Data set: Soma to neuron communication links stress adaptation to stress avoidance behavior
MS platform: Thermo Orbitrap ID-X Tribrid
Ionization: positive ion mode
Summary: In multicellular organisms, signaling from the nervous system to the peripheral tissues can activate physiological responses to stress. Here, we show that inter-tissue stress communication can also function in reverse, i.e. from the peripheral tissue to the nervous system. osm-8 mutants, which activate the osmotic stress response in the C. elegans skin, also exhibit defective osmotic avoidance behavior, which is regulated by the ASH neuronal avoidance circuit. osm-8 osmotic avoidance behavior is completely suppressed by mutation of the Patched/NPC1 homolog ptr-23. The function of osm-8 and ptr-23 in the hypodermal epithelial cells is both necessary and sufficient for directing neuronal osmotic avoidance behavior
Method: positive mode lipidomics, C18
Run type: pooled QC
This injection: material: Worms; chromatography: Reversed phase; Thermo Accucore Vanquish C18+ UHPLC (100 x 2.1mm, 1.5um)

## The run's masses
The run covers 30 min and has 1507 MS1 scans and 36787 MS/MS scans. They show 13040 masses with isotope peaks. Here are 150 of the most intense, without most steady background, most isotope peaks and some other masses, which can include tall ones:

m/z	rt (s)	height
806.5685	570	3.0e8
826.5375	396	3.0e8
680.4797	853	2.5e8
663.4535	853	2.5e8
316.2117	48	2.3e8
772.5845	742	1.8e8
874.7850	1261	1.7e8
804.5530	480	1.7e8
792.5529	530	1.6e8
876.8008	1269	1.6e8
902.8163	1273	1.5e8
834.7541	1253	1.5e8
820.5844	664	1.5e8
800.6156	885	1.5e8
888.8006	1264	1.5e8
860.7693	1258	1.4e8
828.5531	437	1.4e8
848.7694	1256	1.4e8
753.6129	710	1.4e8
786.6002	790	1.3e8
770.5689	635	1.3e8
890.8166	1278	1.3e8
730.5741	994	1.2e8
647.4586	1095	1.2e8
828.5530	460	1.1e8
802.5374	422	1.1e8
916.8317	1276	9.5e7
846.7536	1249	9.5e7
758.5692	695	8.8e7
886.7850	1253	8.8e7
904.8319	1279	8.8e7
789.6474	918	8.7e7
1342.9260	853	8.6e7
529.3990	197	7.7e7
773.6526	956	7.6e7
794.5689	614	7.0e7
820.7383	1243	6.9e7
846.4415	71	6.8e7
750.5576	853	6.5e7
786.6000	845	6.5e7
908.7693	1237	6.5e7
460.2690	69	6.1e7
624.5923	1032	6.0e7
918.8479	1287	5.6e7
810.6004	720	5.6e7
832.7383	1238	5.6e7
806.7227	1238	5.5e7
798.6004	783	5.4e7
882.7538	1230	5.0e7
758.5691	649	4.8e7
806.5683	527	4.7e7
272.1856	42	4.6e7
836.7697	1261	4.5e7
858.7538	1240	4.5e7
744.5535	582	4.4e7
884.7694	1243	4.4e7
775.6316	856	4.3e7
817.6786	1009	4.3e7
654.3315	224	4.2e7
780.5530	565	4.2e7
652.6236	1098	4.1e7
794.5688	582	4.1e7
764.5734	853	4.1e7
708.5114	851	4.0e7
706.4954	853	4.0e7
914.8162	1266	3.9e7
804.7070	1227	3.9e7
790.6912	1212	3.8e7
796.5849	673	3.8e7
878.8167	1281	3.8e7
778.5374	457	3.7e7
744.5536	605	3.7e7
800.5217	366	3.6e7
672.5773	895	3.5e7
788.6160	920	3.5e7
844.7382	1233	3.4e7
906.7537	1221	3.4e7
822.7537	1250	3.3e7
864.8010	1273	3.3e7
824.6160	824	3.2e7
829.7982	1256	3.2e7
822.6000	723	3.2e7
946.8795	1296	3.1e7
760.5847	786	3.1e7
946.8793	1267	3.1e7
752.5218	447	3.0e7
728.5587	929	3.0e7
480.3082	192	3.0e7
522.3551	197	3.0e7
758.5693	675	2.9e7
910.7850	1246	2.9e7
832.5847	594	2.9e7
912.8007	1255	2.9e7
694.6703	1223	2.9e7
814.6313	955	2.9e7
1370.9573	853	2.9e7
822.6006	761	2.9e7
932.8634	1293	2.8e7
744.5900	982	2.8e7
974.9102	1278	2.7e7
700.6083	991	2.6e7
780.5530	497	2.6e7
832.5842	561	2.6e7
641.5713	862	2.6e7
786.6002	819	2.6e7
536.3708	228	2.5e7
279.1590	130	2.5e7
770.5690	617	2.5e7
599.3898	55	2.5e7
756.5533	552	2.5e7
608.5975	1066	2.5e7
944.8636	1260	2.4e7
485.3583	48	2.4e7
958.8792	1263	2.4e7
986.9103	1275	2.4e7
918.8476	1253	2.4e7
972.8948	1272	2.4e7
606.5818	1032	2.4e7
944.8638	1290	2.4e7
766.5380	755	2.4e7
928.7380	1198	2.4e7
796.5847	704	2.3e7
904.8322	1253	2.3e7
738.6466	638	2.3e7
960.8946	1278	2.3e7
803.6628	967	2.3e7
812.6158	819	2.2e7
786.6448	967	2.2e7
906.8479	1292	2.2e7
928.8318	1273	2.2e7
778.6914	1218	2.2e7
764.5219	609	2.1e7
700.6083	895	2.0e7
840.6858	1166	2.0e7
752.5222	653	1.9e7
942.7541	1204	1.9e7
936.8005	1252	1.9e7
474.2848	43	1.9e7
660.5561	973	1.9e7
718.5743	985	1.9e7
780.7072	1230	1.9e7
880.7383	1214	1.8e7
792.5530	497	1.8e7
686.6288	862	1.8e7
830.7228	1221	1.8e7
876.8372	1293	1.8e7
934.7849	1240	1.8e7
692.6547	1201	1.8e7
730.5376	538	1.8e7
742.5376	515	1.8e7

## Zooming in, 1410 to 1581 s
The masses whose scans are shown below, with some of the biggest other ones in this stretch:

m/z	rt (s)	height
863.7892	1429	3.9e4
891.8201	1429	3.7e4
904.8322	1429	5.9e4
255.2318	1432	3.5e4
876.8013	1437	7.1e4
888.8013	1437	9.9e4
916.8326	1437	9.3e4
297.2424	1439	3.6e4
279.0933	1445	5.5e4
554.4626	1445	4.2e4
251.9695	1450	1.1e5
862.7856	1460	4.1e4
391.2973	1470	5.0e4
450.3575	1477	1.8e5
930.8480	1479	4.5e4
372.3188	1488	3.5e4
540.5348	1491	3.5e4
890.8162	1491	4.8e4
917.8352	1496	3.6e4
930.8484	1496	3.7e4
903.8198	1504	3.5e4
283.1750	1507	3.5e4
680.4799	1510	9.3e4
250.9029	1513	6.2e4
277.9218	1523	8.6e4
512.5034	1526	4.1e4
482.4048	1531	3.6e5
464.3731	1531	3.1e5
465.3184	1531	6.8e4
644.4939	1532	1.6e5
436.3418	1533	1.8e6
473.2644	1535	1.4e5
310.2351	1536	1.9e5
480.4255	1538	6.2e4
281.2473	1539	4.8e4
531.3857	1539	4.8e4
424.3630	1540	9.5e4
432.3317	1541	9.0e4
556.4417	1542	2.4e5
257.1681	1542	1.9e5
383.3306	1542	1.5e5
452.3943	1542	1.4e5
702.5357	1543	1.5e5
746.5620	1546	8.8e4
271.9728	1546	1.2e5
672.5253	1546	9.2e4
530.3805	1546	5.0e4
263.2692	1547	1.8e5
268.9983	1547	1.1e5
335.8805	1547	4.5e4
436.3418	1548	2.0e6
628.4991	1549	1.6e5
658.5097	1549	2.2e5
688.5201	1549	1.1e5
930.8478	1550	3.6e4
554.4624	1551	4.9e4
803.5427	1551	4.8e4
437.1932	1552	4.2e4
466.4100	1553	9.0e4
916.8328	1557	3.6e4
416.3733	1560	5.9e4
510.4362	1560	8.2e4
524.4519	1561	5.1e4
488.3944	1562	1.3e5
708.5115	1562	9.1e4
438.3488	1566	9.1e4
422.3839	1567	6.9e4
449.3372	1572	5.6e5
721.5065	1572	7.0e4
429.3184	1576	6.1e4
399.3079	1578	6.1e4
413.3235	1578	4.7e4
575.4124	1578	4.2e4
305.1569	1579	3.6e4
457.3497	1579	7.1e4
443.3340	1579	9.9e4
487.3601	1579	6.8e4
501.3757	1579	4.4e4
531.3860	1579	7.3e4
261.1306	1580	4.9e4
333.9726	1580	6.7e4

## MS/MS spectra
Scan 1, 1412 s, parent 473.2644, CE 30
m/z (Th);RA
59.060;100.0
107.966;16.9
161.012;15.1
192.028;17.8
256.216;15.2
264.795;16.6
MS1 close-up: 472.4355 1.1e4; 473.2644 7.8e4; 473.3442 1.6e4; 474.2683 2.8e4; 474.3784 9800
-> Best ion formula, uncertain: C26H37N2O6+. Confidence 0.58.
Peaks:
192.028: C9H6NO4+
59.060: C2H7N2+

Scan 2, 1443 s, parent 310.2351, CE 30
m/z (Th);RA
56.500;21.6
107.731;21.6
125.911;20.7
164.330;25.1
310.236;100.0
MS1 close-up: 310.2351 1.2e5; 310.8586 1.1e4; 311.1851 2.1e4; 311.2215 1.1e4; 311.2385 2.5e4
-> Composition C16H33NNaO3+; not identified further. Another ion of the same compound would help confirm this.

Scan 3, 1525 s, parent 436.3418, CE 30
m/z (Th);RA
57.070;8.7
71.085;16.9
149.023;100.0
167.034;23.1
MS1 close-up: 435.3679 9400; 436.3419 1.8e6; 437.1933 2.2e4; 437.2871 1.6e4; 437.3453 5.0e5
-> C26H46NO4+; most likely C26H42O4 as [M+NH4]+. No structure assigned. Confidence 0.93. Class: Benzene and substituted derivatives.
Candidates for C26H42O4 [M+NH4]+, with the chance of each:
Dinonyl phthalate, CCCCCCCCCOC(=O)c1ccccc1C(=O)OCCCCCCCCC 11%
Octyl decyl phthalate, CCCCCCCCCCOC(=O)c1ccccc1C(=O)OCCCCCCCC 5%
1-O-heptyl 2-O-undecyl benzene-1,2-dicarboxylate, CCCCCCCCCCCOC(=O)c1ccccc1C(=O)OCCCCCCC 4%
bis(2-ethylheptyl) benzene-1,2-dicarboxylate, CCCCCC(CC)COC(=O)c1ccccc1C(=O)OCC(CC)CCCCC 3%
not listed 77%
Peaks:
167.034: C8H7O4+
149.023: C8H5O3+
71.085: C5H11+
57.070: C4H9+

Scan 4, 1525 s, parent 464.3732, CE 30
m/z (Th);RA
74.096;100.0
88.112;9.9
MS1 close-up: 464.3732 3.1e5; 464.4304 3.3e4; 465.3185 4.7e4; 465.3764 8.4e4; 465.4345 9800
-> Best ion formula, uncertain: C28H50NO4+. Confidence 0.85.
Peaks:
88.112: C5H14N+
74.096: C4H12N+

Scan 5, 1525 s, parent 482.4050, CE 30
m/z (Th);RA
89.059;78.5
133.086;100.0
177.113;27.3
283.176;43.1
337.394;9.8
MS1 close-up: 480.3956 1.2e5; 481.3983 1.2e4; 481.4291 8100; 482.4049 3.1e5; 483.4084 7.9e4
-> [M+NH4]+ of C25H52O7; a weak lead is CCCCCCCCCCCCCOCCOCCOCCOCCOCCOCCO or something close to it. Confidence 0.52. Class: Organooxygen compounds.
Candidates for C25H52O7 [M+NH4]+, with the chance of each:
CCCCCCCCCCCCCOCCOCCOCCOCCOCCOCCO 32%
not listed 68%

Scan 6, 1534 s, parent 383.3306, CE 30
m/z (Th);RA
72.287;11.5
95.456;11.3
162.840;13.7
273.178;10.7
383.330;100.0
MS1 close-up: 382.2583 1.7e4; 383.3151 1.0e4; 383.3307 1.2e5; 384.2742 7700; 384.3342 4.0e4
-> Composition C27H43O+; not identified further. This scan alone may not settle the call.

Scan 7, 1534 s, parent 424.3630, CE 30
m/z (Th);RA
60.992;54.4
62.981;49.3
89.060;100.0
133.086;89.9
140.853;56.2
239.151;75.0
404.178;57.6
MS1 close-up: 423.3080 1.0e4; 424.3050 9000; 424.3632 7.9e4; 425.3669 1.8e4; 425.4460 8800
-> [M+NH4]+ of C22H46O6; a weak lead is Laureth-5, CCCCCCCCCCCCOCCOCCOCCOCCOCCO or something close to it. Confidence 0.70.
Peaks:
60.992: CHO3+

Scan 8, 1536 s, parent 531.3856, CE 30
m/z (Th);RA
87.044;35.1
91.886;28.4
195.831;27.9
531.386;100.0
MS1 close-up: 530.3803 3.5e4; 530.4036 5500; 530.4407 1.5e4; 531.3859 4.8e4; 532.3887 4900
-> Composition C27H56NaO8+; not identified further. Another ion of the same compound would help confirm this.

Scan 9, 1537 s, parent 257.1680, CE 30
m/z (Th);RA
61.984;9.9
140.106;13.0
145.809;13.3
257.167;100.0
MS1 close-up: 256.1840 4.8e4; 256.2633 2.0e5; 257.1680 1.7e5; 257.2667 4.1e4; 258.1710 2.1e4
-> Best ion formula, uncertain: C13H25N2OS+. This scan alone may not settle the call.

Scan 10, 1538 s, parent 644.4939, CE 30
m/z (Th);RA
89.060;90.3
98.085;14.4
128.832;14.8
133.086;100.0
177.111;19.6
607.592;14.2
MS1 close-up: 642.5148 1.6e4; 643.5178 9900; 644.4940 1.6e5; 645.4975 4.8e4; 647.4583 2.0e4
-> C32H70NO11+; most likely C32H66O11 as [M+NH4]+. No structure assigned. Confidence 0.86. Class: Organooxygen compounds.
Candidates for C32H66O11 [M+NH4]+, with the chance of each:
CCCCCCCCCCCCOCCOCCOCCOCCOCCOCCOCCOCCOCCOCCO 37%
CC(C)CC(C)CC(CC(C)C)OCCOCCOCCOCCOCCOCCOCCOCCOCCOCCO 6%
CCCCCCCCCCC(C)OCCOCCOCCOCCOCCOCCOCCOCCOCCOCCO (in silico) 4%
not listed 53%
Peaks:
177.111: C8H17O4+
133.086: C6H13O3+
89.060: C4H9O2+

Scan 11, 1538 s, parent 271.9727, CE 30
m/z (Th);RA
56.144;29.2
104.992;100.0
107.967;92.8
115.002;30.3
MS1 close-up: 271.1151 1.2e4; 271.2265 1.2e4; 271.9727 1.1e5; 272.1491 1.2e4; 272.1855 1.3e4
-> Reads as salt cluster ion (C4H6NO7Na4+). Confidence 0.96.

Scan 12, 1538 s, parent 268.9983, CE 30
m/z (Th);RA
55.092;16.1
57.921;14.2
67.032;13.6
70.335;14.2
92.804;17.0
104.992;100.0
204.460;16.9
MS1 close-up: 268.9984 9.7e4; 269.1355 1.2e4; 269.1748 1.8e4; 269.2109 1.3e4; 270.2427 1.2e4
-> Reads as salt cluster ion (C6H9O6Na4+). This scan alone may not settle the call. Confidence 0.95.

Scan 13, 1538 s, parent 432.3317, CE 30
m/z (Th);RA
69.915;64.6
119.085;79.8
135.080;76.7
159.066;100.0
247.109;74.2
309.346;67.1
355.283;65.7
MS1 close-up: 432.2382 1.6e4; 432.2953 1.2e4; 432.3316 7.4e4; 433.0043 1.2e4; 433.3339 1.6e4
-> Best ion formula, uncertain: C23H46NO6+. This scan alone may not settle the call.

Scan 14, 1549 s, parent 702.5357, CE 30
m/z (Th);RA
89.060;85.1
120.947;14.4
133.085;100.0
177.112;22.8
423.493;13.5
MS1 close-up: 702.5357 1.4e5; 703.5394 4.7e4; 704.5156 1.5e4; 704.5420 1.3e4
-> C35H76NO12+; most likely C35H72O12 as [M+NH4]+. No structure assigned. Confidence 0.72.
Peaks:
177.112: C8H17O4+
133.085: C6H13O3+
89.060: C4H9O2+

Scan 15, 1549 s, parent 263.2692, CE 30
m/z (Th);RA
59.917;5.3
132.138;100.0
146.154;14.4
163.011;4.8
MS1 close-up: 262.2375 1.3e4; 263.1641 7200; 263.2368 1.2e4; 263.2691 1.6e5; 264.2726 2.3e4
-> Best ion formula, uncertain: C14H35N2O2+. This scan alone may not settle the call. Confidence 0.73.
Peaks:
146.154: C8H20NO+
132.138: C7H18NO+

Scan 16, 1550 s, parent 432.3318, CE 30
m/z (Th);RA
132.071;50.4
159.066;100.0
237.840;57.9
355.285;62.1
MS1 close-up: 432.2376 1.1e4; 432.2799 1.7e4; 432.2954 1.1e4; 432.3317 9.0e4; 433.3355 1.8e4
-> Best ion formula, uncertain: C23H46NO6+. This scan alone may not settle the call.

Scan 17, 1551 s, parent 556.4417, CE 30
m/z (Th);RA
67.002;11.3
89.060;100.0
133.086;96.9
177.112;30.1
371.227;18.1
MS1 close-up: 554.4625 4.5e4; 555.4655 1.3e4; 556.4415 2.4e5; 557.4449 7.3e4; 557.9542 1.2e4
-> [M+NH4]+ of C28H58O9; probably Octaethylene glycol monododecyl ether, CCCCCCCCCCCCOCCOCCOCCOCCOCCOCCOCCOCCO or a near isomer. Confidence 0.75.
Peaks:
371.227: C16H35O9+
177.112: C8H17O4+
133.086: C6H13O3+
89.060: C4H9O2+

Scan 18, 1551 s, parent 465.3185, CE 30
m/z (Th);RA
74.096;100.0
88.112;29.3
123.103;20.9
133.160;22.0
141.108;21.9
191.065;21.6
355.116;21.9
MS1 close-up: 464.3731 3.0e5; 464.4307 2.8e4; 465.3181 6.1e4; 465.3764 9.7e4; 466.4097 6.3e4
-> Composition C25H46NaO6+; not identified further. Another ion of the same compound would help confirm this. Much of the strong signal is not assigned to this ion. The spectrum may be mixed.

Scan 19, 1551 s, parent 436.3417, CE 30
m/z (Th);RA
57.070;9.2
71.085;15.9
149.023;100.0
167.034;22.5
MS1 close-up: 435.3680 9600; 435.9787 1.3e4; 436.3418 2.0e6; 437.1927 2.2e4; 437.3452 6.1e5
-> C26H46NO4+; most likely C26H42O4 as [M+NH4]+. No structure assigned. Confidence 0.93.
Candidates for C26H42O4 [M+NH4]+, with the chance of each:
Dinonyl phthalate, CCCCCCCCCOC(=O)c1ccccc1C(=O)OCCCCCCCCC 11%
Octyl decyl phthalate, CCCCCCCCCCOC(=O)c1ccccc1C(=O)OCCCCCCCC 5%
1-O-heptyl 2-O-undecyl benzene-1,2-dicarboxylate, CCCCCCCCCCCOC(=O)c1ccccc1C(=O)OCCCCCCC 4%
bis(2-ethylheptyl) benzene-1,2-dicarboxylate, CCCCCC(CC)COC(=O)c1ccccc1C(=O)OCC(CC)CCCCC 3%
not listed 77%
Peaks:
167.034: C8H7O4+
149.023: C8H5O3+
71.085: C5H11+
57.070: C4H9+

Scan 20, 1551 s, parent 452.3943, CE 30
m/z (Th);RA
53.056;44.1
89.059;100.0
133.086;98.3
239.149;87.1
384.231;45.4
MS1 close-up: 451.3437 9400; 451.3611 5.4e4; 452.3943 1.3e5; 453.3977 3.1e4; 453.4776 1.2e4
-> Best ion formula, uncertain: C24H54NO6+. Confidence 0.62.
Candidates for C24H50O6 [M+NH4]+, with the chance of each:
CCCCCCCCCCCCCCOCCOCCOCCOCCOCCO 26%
not listed 74%
Peaks:
239.149: C10H23O6+

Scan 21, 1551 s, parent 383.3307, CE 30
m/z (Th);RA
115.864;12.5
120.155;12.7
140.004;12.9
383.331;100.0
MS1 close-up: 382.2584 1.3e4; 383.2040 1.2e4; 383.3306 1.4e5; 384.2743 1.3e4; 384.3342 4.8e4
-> Best ion formula, uncertain: C27H43O+. This scan alone may not settle the call.

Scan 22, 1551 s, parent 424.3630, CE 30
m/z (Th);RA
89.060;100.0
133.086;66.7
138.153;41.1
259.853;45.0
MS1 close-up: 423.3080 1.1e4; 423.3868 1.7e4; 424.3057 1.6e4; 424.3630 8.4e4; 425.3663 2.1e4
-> [M+NH4]+ of C22H46O6; a weak lead is Laureth-5, CCCCCCCCCCCCOCCOCCOCCOCCOCCO or something close to it. Confidence 0.62.
Candidates for C22H46O6 [M+NH4]+, with the chance of each:
Laureth-5, CCCCCCCCCCCCOCCOCCOCCOCCOCCO 18%
not listed 82%

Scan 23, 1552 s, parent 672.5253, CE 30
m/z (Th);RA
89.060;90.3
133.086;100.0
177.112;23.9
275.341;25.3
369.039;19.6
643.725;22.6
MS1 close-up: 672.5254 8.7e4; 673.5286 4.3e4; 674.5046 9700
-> [M+NH4]+ of C34H70O11; a weak lead is CCCCCCCCCCCCCCOCCOCCOCCOCCOCCOCCOCCOCCOCCOCCO or something close to it. Confidence 0.66.
Peaks:
177.112: C8H17O4+
133.086: C6H13O3+
89.060: C4H9O2+

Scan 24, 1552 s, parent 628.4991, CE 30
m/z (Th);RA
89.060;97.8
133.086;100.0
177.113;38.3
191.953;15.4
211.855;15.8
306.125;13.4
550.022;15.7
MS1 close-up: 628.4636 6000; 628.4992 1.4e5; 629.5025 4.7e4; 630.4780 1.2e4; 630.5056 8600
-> [M+NH4]+ of C32H66O10; a weak lead is CCCCCCCCCCCCCCOCCOCCOCCOCCOCCOCCOCCOCCOCCO or something close to it. Confidence 0.63.
Peaks:
177.113: C8H17O4+
133.086: C6H13O3+
89.060: C4H9O2+

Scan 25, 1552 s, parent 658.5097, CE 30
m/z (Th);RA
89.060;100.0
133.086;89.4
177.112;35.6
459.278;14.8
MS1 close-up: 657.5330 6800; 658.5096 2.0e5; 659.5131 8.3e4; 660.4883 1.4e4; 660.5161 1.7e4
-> C33H72NO11+; most likely C33H68O11 as [M+NH4]+. No structure assigned. Confidence 0.78. Class: Organooxygen compounds.
Candidates for C33H68O11 [M+NH4]+, with the chance of each:
C13-Alcohol-10-ethoxylate, CCCCCCCCCCCCCOCCOCCOCCOCCOCCOCCOCCOCCOCCOCCO 23%
CCCCCCCCCCCC(C)OCCOCCOCCOCCOCCOCCOCCOCCOCCOCCO 20%
CC(C)CCCCCCCCCCOCCOCCOCCOCCOCCOCCOCCOCCOCCOCCO 5%
not listed 52%
Peaks:
459.278: C20H43O11+
177.112: C8H17O4+
133.086: C6H13O3+
89.060: C4H9O2+

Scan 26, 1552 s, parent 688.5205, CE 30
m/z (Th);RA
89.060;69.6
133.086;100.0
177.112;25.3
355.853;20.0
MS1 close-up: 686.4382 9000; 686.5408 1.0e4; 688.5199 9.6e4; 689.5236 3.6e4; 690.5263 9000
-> [M+NH4]+ of C34H70O12; a weak lead is CCCCCCCCCCCCOCCOCCOCCOCCOCCOCCOCCOCCOCCOCCOCCO or something close to it. Confidence 0.69.
Peaks:
177.112: C8H17O4+
133.086: C6H13O3+
89.060: C4H9O2+

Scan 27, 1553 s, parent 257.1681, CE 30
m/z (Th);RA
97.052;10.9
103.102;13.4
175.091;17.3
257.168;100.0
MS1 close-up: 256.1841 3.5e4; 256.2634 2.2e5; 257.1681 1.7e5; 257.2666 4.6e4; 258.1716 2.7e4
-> Best ion formula, uncertain: C13H25N2OS+. This scan alone may not settle the call. Confidence 0.70.
Peaks:
257.168: C13H25N2OS+ (precursor)
175.091: C7H15N2OS+

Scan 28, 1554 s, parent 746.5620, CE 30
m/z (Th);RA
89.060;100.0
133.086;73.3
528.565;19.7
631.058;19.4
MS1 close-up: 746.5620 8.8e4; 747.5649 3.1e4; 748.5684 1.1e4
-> C37H80NO13+; most likely C37H76O13 as [M+NH4]+. No structure assigned. Confidence 0.72.
Candidates for C37H76O13 [M+NH4]+, with the chance of each:
CCCCCCCCCCCCCOCCOCCOCCOCCOCCOCCOCCOCCOCCOCCOCCOCCO 18%
not listed 82%
Peaks:
133.086: C6H13O3+
89.060: C4H9O2+

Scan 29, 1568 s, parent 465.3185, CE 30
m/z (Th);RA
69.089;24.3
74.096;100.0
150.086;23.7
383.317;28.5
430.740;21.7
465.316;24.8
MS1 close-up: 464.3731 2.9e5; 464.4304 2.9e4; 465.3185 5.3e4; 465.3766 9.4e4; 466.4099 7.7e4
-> Composition C25H46NaO6+; not identified further. Another ion of the same compound would help confirm this. Much of the strong signal is not assigned to this ion. The spectrum may be mixed.

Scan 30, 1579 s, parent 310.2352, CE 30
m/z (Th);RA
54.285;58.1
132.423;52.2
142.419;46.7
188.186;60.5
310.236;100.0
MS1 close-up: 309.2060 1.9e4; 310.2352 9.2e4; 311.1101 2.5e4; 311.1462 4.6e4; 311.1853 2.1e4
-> Composition C16H33NNaO3+; not identified further. Another ion of the same compound would help confirm this. Much of the strong signal is not assigned to this ion.

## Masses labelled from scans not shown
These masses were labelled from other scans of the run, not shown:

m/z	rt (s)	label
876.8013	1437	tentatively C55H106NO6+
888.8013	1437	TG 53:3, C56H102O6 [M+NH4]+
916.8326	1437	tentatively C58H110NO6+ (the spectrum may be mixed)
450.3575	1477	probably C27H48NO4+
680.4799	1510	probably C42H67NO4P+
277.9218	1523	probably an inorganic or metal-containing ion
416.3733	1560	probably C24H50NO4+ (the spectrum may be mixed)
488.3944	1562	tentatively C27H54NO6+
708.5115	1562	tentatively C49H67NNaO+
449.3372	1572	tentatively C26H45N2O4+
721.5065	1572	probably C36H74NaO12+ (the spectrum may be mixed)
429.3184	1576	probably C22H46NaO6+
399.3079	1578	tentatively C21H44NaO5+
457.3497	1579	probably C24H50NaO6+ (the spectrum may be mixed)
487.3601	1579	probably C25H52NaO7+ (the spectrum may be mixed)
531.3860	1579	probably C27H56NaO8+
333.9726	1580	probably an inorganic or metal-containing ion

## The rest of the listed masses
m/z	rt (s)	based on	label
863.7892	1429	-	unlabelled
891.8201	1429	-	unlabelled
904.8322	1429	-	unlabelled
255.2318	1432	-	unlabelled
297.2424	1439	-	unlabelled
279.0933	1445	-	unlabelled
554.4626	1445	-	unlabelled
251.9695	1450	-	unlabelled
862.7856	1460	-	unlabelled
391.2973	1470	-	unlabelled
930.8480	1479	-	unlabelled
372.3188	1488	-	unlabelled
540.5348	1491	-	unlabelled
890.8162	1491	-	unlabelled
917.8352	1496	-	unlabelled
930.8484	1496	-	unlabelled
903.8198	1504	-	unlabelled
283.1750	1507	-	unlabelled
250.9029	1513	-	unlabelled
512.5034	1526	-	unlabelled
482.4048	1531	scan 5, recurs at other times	tentatively CCCCCCCCCCCCCOCCOCCOCCOCCOCCOCCO or an isomer, C25H52O7 [M+NH4]+, usually a lab contaminant (perhaps background, or a peak's tail)
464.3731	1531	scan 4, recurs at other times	tentatively C28H50NO4+ (perhaps background, or a peak's tail)
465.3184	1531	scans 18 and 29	probably C25H46NaO6+ (the spectrum may be mixed)
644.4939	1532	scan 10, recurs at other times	probably C32H66O11 [M+NH4]+ (perhaps background, or a peak's tail)
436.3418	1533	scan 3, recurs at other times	probably C26H42O4 [M+NH4]+ (perhaps background, or a peak's tail)
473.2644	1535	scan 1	tentatively C26H37N2O6+
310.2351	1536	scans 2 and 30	probably C16H33NNaO3+
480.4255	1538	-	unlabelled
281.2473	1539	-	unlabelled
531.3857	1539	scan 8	probably C27H56NaO8+
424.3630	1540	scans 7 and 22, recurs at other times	tentatively Laureth-5 or an isomer, C22H46O6 [M+NH4]+, usually a lab contaminant (perhaps background, or a peak's tail)
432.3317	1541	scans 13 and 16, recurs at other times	tentatively C23H46NO6+ (perhaps background, or a peak's tail)
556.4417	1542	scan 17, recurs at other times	likely Octaethylene glycol monododecyl ether or an isomer, C28H58O9 [M+NH4]+, usually a lab contaminant (perhaps background, or a peak's tail)
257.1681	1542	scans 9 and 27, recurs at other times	tentatively C13H25N2OS+ (perhaps background, or a peak's tail)
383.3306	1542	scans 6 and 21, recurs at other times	probably C27H43O+ (perhaps background, or a peak's tail)
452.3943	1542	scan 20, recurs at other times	tentatively C24H54NO6+ (perhaps background, or a peak's tail)
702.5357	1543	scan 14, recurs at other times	probably C35H72O12 [M+NH4]+ (perhaps background, or a peak's tail)
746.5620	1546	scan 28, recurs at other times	probably C37H76O13 [M+NH4]+ (perhaps background, or a peak's tail)
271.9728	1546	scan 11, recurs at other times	probably a salt cluster ion (perhaps background, or a peak's tail)
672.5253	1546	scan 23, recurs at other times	tentatively CCCCCCCCCCCCCCOCCOCCOCCOCCOCCOCCOCCOCCOCCOCCO or an isomer, C34H70O11 [M+NH4]+, usually a lab contaminant (perhaps background, or a peak's tail)
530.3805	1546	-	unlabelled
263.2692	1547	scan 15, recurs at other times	tentatively C14H35N2O2+ (perhaps background, or a peak's tail)
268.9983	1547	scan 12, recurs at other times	probably a salt cluster ion (perhaps background, or a peak's tail)
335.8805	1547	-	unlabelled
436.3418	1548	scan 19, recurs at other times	probably C26H42O4 [M+NH4]+ (perhaps background, or a peak's tail)
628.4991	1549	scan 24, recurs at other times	tentatively CCCCCCCCCCCCCCOCCOCCOCCOCCOCCOCCOCCOCCOCCO or an isomer, C32H66O10 [M+NH4]+, usually a lab contaminant (perhaps background, or a peak's tail)
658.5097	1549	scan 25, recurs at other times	probably C33H68O11 [M+NH4]+ (perhaps background, or a peak's tail)
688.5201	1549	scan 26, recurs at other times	tentatively CCCCCCCCCCCCOCCOCCOCCOCCOCCOCCOCCOCCOCCOCCOCCO or an isomer, C34H70O12 [M+NH4]+, usually a lab contaminant (perhaps background, or a peak's tail)
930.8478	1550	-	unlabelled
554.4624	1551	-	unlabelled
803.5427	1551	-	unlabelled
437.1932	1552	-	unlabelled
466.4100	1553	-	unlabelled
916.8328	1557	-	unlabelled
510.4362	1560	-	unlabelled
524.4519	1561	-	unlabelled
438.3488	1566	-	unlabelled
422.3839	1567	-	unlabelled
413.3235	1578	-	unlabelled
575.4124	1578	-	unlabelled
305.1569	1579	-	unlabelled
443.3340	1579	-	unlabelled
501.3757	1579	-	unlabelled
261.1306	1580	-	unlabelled